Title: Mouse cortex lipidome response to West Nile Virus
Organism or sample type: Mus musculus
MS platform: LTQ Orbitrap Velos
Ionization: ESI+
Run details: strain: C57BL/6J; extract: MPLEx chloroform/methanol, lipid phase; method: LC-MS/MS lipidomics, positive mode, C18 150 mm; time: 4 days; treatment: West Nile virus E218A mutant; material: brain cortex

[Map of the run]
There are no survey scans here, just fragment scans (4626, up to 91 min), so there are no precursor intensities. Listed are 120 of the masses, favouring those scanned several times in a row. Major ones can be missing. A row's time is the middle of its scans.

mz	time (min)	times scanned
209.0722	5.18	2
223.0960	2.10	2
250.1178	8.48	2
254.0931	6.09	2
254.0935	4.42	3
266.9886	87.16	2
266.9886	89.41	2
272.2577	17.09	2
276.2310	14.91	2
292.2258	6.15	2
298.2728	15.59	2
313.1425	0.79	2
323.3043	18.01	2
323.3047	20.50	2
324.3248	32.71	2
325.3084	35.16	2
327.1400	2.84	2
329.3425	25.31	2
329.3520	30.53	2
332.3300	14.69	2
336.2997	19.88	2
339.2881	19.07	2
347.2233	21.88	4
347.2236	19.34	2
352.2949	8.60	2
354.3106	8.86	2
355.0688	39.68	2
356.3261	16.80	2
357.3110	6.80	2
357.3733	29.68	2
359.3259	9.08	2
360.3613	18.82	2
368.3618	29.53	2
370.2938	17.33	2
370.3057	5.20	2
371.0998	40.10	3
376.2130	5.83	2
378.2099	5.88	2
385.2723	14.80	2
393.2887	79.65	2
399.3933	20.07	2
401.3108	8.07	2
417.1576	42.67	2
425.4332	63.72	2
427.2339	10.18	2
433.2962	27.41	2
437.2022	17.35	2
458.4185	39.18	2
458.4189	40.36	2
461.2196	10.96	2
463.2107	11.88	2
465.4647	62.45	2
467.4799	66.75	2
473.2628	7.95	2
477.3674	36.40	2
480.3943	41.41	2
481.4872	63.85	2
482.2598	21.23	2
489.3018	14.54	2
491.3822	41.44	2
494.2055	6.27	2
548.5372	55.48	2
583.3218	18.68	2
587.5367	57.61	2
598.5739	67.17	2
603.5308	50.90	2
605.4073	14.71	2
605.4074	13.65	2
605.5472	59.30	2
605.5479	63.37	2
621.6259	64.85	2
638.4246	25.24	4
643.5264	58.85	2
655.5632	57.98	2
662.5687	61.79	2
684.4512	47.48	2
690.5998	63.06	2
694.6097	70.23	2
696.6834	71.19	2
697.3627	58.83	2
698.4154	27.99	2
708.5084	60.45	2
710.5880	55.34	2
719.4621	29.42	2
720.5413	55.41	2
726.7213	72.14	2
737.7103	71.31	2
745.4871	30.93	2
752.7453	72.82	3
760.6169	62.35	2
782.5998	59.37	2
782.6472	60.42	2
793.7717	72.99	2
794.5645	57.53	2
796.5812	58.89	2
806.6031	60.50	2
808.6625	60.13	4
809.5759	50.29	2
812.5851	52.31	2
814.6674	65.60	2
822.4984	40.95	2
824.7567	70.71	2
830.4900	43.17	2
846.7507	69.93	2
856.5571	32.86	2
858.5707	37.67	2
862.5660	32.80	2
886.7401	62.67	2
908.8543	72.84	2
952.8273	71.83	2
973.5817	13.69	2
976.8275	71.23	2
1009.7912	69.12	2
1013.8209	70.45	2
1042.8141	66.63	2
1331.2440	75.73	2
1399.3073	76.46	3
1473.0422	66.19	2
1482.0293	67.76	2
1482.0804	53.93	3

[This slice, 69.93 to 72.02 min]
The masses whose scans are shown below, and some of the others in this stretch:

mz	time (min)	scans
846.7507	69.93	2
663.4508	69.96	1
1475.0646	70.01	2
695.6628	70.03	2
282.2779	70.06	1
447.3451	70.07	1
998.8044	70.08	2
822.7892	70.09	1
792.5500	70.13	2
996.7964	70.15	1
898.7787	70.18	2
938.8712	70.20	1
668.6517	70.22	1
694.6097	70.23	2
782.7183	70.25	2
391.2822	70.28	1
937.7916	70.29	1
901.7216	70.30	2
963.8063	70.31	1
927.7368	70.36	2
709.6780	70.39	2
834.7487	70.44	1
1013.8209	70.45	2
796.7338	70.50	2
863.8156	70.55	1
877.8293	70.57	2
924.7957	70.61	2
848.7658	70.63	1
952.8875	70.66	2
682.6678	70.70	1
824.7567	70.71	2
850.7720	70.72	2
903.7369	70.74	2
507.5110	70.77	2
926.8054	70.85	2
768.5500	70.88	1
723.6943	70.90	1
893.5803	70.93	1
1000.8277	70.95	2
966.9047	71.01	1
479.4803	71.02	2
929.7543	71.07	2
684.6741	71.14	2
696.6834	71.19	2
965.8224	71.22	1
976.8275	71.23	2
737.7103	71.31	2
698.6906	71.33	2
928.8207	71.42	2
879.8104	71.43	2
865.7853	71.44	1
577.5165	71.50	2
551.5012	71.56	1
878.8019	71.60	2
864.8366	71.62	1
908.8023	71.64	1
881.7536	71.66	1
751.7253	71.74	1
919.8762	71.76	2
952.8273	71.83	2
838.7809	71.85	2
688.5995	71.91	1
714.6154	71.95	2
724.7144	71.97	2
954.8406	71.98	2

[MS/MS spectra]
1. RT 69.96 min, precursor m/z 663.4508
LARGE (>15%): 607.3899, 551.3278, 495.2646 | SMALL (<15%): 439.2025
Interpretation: Likely Tris(2,4-di-tert-butylphenyl)phosphate, CC(C)(C)c1ccc(OP(=O)(Oc2ccc(C(C)(C)C)cc2C(C)(C)C)Oc2ccc(C(C)(C)C)cc2C(C)(C)C)c(C(C)(C)C)c1 (C42H63O4P, [M+H]+).
Structure candidates for C42H63O4P [M+H]+, most likely first:
  Tris(2,4-di-tert-butylphenyl)phosphate, CC(C)(C)c1ccc(OP(=O)(Oc2ccc(C(C)(C)C)cc2C(C)(C)C)Oc2ccc(C(C)(C)C)cc2C(C)(C)C)c(C(C)(C)C)c1 (80%)
  tris(3,5-ditert-butylphenyl) phosphate, CC(C)(C)c1cc(OP(=O)(Oc2cc(C(C)(C)C)cc(C(C)(C)C)c2)Oc2cc(C(C)(C)C)cc(C(C)(C)C)c2)cc(C(C)(C)C)c1 (4%)
  not listed (16%)
Assigned peaks:
  m/z 439.2025 C26H32O4P+
  m/z 495.2646 C30H40O4P+
  m/z 551.3278 C34H48O4P+
  m/z 607.3899 C38H56O4P+ loss of C4H8

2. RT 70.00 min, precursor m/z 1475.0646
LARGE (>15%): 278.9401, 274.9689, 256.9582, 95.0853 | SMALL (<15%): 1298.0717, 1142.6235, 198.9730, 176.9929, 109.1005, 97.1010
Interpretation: Ion formula probably C81H154NO17P2+.
Assigned peaks:
  m/z 95.0853 C7H11+
  m/z 97.1010 C7H13+
  m/z 109.1005 C8H13+

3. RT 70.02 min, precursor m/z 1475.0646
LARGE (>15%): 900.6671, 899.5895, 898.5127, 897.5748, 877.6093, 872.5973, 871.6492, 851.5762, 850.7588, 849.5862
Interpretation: Ion formula probably C81H154NO17P2+. A better scan would help confirm this. Much of the strong signal is not assigned to this ion.

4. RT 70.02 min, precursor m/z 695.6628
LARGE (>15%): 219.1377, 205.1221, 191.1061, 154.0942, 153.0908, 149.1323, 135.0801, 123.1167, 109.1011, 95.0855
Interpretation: Formula candidates: C43H87N2O4+, score 0.56. If C43H87N2O4+: assigned ions: 219.1377 C14H19O2+, 205.1221 C13H17O2+, 191.1061 C12H15O2+, 153.0908 C9H13O2+, 149.1323 C11H17+, 135.0801 C9H11O+, 123.1167 C9H15+, 109.1011 C8H13+, 95.0855 C7H11+. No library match.

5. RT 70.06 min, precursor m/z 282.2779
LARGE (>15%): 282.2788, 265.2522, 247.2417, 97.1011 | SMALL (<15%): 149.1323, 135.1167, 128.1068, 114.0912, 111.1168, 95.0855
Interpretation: A weak lead: FA 18:1 amide, C18H35NO, [M+H]+.
Assigned peaks:
  m/z 95.0855 C7H11+
  m/z 97.1011 C7H13+
  m/z 111.1168 C8H15+
  m/z 114.0912 C6H12NO+
  m/z 128.1068 C7H14NO+
  m/z 135.1167 C10H15+
  m/z 149.1323 C11H17+
  m/z 247.2417 C18H31+ loss of H2O + NH3
  m/z 265.2522 C18H33O+ loss of NH3
  m/z 282.2788 C18H36NO+ (precursor)

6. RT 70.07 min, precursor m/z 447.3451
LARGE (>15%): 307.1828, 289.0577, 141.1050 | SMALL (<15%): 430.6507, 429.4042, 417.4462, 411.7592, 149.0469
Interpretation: Ion formula probably C28H47O4+. A better scan would help confirm this. Much of the strong signal is not assigned to this ion.

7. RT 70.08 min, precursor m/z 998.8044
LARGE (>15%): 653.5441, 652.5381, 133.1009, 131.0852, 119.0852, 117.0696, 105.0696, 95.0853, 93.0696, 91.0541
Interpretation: Ion formula probably C65H106NO6+.

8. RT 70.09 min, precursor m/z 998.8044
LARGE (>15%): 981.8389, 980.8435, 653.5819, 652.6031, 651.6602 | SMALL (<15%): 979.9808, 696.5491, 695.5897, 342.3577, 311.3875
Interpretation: Ion formula probably C65H106NO6+. What was isolated is the M+2 isotope of that ion.

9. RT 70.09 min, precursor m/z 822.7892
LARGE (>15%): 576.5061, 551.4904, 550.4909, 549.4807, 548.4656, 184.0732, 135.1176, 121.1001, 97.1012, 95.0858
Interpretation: Fragments with one fitting formula: 97.1012 C7H13+, 95.0858 C7H11+. No formula scored well. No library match.

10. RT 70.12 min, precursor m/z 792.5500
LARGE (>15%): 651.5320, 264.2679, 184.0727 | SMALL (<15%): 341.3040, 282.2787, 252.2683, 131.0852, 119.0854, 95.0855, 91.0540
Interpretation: Ion formula C45H79NO8P+; adduct and structure open. Class: Glycerophospholipids.
Assigned peaks:
  m/z 91.0540 C7H7+
  m/z 95.0855 C7H11+
  m/z 119.0854 C9H11+
  m/z 131.0852 C10H11+
  m/z 184.0727 C5H15NO4P+
  m/z 252.2683 C17H34N+
  m/z 264.2679 C18H34N+
  m/z 282.2787 C18H36NO+
  m/z 341.3040 C21H41O3+

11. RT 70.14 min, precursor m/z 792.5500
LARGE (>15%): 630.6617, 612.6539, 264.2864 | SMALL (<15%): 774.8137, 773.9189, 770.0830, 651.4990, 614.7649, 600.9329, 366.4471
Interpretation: Ion formula C45H79NO8P+; adduct and structure open. A better scan would help confirm this.

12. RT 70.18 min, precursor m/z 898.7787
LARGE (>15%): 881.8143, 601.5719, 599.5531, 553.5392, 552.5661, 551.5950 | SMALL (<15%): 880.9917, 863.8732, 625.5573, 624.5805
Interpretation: Ion formula C57H104NO6+; adduct and structure open. A better scan would help confirm this.

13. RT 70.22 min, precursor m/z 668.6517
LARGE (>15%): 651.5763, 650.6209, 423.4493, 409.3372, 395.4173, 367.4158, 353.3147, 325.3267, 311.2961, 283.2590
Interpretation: Ion formula probably C42H86NO4+. Much of the strong signal is not assigned to this ion.

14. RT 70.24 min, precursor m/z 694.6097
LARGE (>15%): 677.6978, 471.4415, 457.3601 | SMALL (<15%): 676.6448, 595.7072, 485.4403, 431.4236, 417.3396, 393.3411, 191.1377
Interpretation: Ion formula C46H80NO3+; adduct and structure open. A better scan would help confirm this. Much of the strong signal is not assigned to this ion.

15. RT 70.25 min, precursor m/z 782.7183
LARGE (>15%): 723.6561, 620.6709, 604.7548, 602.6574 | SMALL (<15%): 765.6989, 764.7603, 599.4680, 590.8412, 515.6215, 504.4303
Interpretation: Ion formula probably C48H96NO6+.
Assigned peaks:
  m/z 602.6574 C42H84N+
  m/z 620.6709 C42H86NO+

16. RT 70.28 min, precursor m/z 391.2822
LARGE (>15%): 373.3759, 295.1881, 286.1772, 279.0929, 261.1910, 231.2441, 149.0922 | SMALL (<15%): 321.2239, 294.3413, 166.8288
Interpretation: Ion formula probably C24H39O4+. A better scan would help confirm this. Much of the strong signal is not assigned to this ion.

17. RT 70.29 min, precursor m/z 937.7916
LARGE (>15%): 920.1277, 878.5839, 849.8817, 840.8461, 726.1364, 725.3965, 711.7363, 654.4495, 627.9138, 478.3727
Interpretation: Ion formula probably C59H105N2O6+. This ion alone may not settle the call.

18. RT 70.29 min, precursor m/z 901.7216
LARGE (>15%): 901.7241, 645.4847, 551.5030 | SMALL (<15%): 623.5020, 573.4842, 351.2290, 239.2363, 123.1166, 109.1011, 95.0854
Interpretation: Ion formula probably C57H98NaO6+.
Assigned peaks:
  m/z 95.0854 C7H11+
  m/z 109.1011 C8H13+
  m/z 123.1166 C9H15+
  m/z 239.2363 C16H31O+
  m/z 351.2290 C22H32NaO2+
  m/z 551.5030 C35H67O4+
  m/z 645.4847 C41H66NaO4+
  m/z 901.7241 C57H98NaO6+ (precursor)

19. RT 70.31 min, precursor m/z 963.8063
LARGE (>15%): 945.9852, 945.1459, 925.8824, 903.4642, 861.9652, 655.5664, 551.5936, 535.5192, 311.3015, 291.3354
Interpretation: Ion formula probably C61H107N2O6+. This ion alone may not settle the call.

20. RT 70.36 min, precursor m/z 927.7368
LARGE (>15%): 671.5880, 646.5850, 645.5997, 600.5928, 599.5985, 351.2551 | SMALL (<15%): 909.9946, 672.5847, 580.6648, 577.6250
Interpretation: Ion formula probably C59H100NaO6+.
Assigned peaks:
  m/z 577.6250 C40H81O+
  m/z 599.5985 C38H79O4+
  m/z 645.5997 C39H81O6+
  m/z 672.5847 C47H76O2+•

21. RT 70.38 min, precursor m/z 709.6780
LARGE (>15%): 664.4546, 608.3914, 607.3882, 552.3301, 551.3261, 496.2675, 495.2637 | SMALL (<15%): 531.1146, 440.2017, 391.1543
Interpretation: Ion formula probably C44H89N2O4+. This ion alone may not settle the call. Much of the strong signal is not assigned to this ion.

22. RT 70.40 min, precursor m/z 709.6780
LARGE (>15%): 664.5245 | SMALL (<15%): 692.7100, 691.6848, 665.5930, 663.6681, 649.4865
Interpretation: Ion formula probably C44H89N2O4+. This ion alone may not settle the call. Much of the strong signal is not assigned to this ion.

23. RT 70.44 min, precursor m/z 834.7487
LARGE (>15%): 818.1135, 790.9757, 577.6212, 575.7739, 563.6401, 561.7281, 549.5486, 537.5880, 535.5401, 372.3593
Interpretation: Ion formula C52H100NO6+; adduct and structure open. A better scan would help confirm this.

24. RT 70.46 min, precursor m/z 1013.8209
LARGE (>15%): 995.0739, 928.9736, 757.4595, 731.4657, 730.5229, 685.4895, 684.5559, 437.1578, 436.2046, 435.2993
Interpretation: Ion formula probably C65H109N2O6+. This ion alone may not settle the call.

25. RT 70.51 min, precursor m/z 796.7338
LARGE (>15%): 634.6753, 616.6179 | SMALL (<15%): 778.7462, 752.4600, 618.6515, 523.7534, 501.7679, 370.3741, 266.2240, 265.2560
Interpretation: Ion formula C49H98NO6+; adduct and structure open. A better scan would help confirm this.

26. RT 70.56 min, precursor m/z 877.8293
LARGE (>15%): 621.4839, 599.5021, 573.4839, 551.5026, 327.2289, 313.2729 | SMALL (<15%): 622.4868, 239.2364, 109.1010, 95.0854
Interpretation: Ion formula probably C55H109N2O5+. This ion alone may not settle the call.

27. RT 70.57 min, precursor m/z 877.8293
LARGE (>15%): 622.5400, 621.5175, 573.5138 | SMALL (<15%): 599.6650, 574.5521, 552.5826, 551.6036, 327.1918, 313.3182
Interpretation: Ion formula probably C55H109N2O5+. This ion alone may not settle the call.

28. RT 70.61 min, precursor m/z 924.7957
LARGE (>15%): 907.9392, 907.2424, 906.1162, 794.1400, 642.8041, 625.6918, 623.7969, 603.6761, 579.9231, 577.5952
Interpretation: Ion formula probably C59H106NO6+.

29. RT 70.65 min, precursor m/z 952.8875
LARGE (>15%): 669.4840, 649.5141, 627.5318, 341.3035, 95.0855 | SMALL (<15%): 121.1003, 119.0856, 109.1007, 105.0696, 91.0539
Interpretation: Fragments with one fitting formula: 121.1003 C9H13+, 119.0856 C9H11+, 109.1007 C8H13+, 105.0696 C8H9+, 95.0855 C7H11+, 91.0539 C7H7+. No formula scored well. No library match.

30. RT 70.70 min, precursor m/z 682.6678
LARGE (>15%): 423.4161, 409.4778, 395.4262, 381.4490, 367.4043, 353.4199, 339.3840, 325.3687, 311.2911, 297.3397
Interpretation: Ion formula probably C43H88NO4+.

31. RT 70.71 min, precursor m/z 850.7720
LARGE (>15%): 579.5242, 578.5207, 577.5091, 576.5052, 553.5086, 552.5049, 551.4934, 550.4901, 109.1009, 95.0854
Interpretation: Ion formula probably C53H102NO6+. What was isolated is the M+2 isotope of that ion.

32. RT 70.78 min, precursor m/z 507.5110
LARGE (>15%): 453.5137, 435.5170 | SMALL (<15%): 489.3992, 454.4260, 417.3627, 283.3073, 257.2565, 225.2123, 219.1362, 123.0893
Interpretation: Ion formula probably C34H67O2+. A better scan would help confirm this.

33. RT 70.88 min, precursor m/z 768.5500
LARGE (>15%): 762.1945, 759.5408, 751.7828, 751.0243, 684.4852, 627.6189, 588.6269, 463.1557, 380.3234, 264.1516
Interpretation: Ion formula probably C43H79NO8P+.

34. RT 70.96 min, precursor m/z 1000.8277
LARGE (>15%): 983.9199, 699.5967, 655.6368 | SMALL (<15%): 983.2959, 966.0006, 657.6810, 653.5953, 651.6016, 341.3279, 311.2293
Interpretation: Ion formula probably C65H110NO6+.
Assigned peaks:
  m/z 655.6368 C45H83O2+
  m/z 699.5967 C48H77NO2+•

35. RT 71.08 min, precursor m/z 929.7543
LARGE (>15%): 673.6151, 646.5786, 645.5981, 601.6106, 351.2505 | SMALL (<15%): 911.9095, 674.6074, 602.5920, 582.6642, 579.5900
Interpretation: Ion formula C59H102NaO6+; adduct and structure open. A better scan would help confirm this.

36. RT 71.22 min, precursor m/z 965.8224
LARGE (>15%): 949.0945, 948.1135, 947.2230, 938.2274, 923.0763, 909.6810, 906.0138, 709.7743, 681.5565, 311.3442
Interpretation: Ion formula probably C61H109N2O6+. This ion alone may not settle the call.

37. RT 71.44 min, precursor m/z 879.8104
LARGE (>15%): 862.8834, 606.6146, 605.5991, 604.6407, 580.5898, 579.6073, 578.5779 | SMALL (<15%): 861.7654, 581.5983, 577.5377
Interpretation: Ion formula probably C54H107N2O6+. A better scan would help confirm this.
Assigned peaks:
  m/z 579.6073 C39H79O2+
  m/z 604.6407 C41H82NO+
  m/z 605.5991 C39H77N2O2+
  m/z 606.6146 C40H80NO2+

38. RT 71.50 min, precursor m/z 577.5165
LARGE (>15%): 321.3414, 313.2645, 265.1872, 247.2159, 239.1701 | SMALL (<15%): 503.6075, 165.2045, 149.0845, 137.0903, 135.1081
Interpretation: Ion formula C37H69O4+; adduct and structure open. A better scan would help confirm this.

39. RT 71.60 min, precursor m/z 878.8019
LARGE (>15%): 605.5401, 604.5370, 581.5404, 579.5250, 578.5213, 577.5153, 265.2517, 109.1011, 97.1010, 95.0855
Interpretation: Ion formula probably C55H106NO6+. What was isolated is the M+2 isotope of that ion.

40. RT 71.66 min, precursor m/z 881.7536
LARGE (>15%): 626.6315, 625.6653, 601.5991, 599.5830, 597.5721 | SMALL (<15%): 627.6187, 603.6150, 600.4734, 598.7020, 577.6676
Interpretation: Ion formula C55H102NaO6+; adduct and structure open. A better scan would help confirm this.

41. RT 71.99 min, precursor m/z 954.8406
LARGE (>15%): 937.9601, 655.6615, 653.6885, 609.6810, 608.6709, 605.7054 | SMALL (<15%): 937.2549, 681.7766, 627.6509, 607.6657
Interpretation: Ion formula C61H112NO6+; adduct and structure open. A better scan would help confirm this.

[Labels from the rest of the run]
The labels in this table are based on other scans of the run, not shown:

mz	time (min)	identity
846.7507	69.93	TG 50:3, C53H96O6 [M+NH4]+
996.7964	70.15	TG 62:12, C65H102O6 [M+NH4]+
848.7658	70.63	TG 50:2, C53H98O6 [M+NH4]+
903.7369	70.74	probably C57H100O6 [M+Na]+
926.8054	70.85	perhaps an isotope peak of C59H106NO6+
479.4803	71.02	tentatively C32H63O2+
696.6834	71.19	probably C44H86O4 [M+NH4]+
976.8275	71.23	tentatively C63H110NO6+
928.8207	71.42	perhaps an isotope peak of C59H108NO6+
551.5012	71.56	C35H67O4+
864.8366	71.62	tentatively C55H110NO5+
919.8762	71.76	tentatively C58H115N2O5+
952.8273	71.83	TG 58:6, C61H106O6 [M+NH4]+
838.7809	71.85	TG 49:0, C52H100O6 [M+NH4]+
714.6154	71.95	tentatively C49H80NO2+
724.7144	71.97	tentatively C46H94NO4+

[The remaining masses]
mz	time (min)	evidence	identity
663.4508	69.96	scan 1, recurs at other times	likely Tris(2,4-di-tert-butylphenyl)phosphate, C42H63O4P [M+H]+, usually a lab contaminant (perhaps background, or a peak's tail)
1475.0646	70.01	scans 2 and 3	tentatively C81H154NO17P2+
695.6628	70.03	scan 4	unlabelled
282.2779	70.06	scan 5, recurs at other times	tentatively FA 18:1 amide, C18H35NO [M+H]+, usually a lab contaminant (perhaps background, or a peak's tail)
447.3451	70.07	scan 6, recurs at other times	tentatively C28H47O4+ (the spectrum may be mixed) (perhaps background, or a peak's tail)
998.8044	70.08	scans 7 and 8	perhaps an isotope peak of C65H106NO6+
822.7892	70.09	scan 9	unlabelled
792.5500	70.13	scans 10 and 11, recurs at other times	C45H79NO8P+ (perhaps background, or a peak's tail)
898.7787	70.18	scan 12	probably C57H104NO6+
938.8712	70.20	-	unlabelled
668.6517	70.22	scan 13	tentatively C42H86NO4+ (the spectrum may be mixed)
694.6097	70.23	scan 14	probably C46H80NO3+ (the spectrum may be mixed)
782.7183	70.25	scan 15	tentatively C48H96NO6+
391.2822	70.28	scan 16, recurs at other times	tentatively C24H39O4+ (the spectrum may be mixed) (perhaps background, or a peak's tail)
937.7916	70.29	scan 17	tentatively C59H105N2O6+
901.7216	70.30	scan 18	tentatively C57H98NaO6+
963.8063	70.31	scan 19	tentatively C61H107N2O6+
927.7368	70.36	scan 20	tentatively C59H100NaO6+
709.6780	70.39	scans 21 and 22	tentatively C44H89N2O4+ (the spectrum may be mixed)
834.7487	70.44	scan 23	probably C52H100NO6+
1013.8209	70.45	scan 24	tentatively C65H109N2O6+
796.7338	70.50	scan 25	probably C49H98NO6+
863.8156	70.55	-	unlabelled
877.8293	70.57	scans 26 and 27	tentatively C55H109N2O5+
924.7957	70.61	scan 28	tentatively C59H106NO6+
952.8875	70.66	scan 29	unlabelled
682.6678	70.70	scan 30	tentatively C43H88NO4+
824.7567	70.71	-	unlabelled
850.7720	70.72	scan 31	perhaps an isotope peak of C53H102NO6+
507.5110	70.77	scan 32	tentatively C34H67O2+
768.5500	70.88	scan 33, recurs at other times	tentatively C43H79NO8P+ (perhaps background, or a peak's tail)
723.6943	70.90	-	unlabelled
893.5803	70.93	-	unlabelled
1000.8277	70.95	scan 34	tentatively C65H110NO6+
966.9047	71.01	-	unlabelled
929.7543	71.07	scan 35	probably C59H102NaO6+
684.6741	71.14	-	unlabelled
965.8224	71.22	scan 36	tentatively C61H109N2O6+
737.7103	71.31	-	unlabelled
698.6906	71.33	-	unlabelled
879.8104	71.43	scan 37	tentatively C54H107N2O6+
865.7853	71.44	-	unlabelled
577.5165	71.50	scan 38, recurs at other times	probably C37H69O4+ (perhaps background, or a peak's tail)
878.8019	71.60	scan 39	perhaps an isotope peak of C55H106NO6+
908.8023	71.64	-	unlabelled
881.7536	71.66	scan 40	probably C55H102NaO6+
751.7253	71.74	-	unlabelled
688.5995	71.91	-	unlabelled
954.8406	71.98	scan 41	probably C61H112NO6+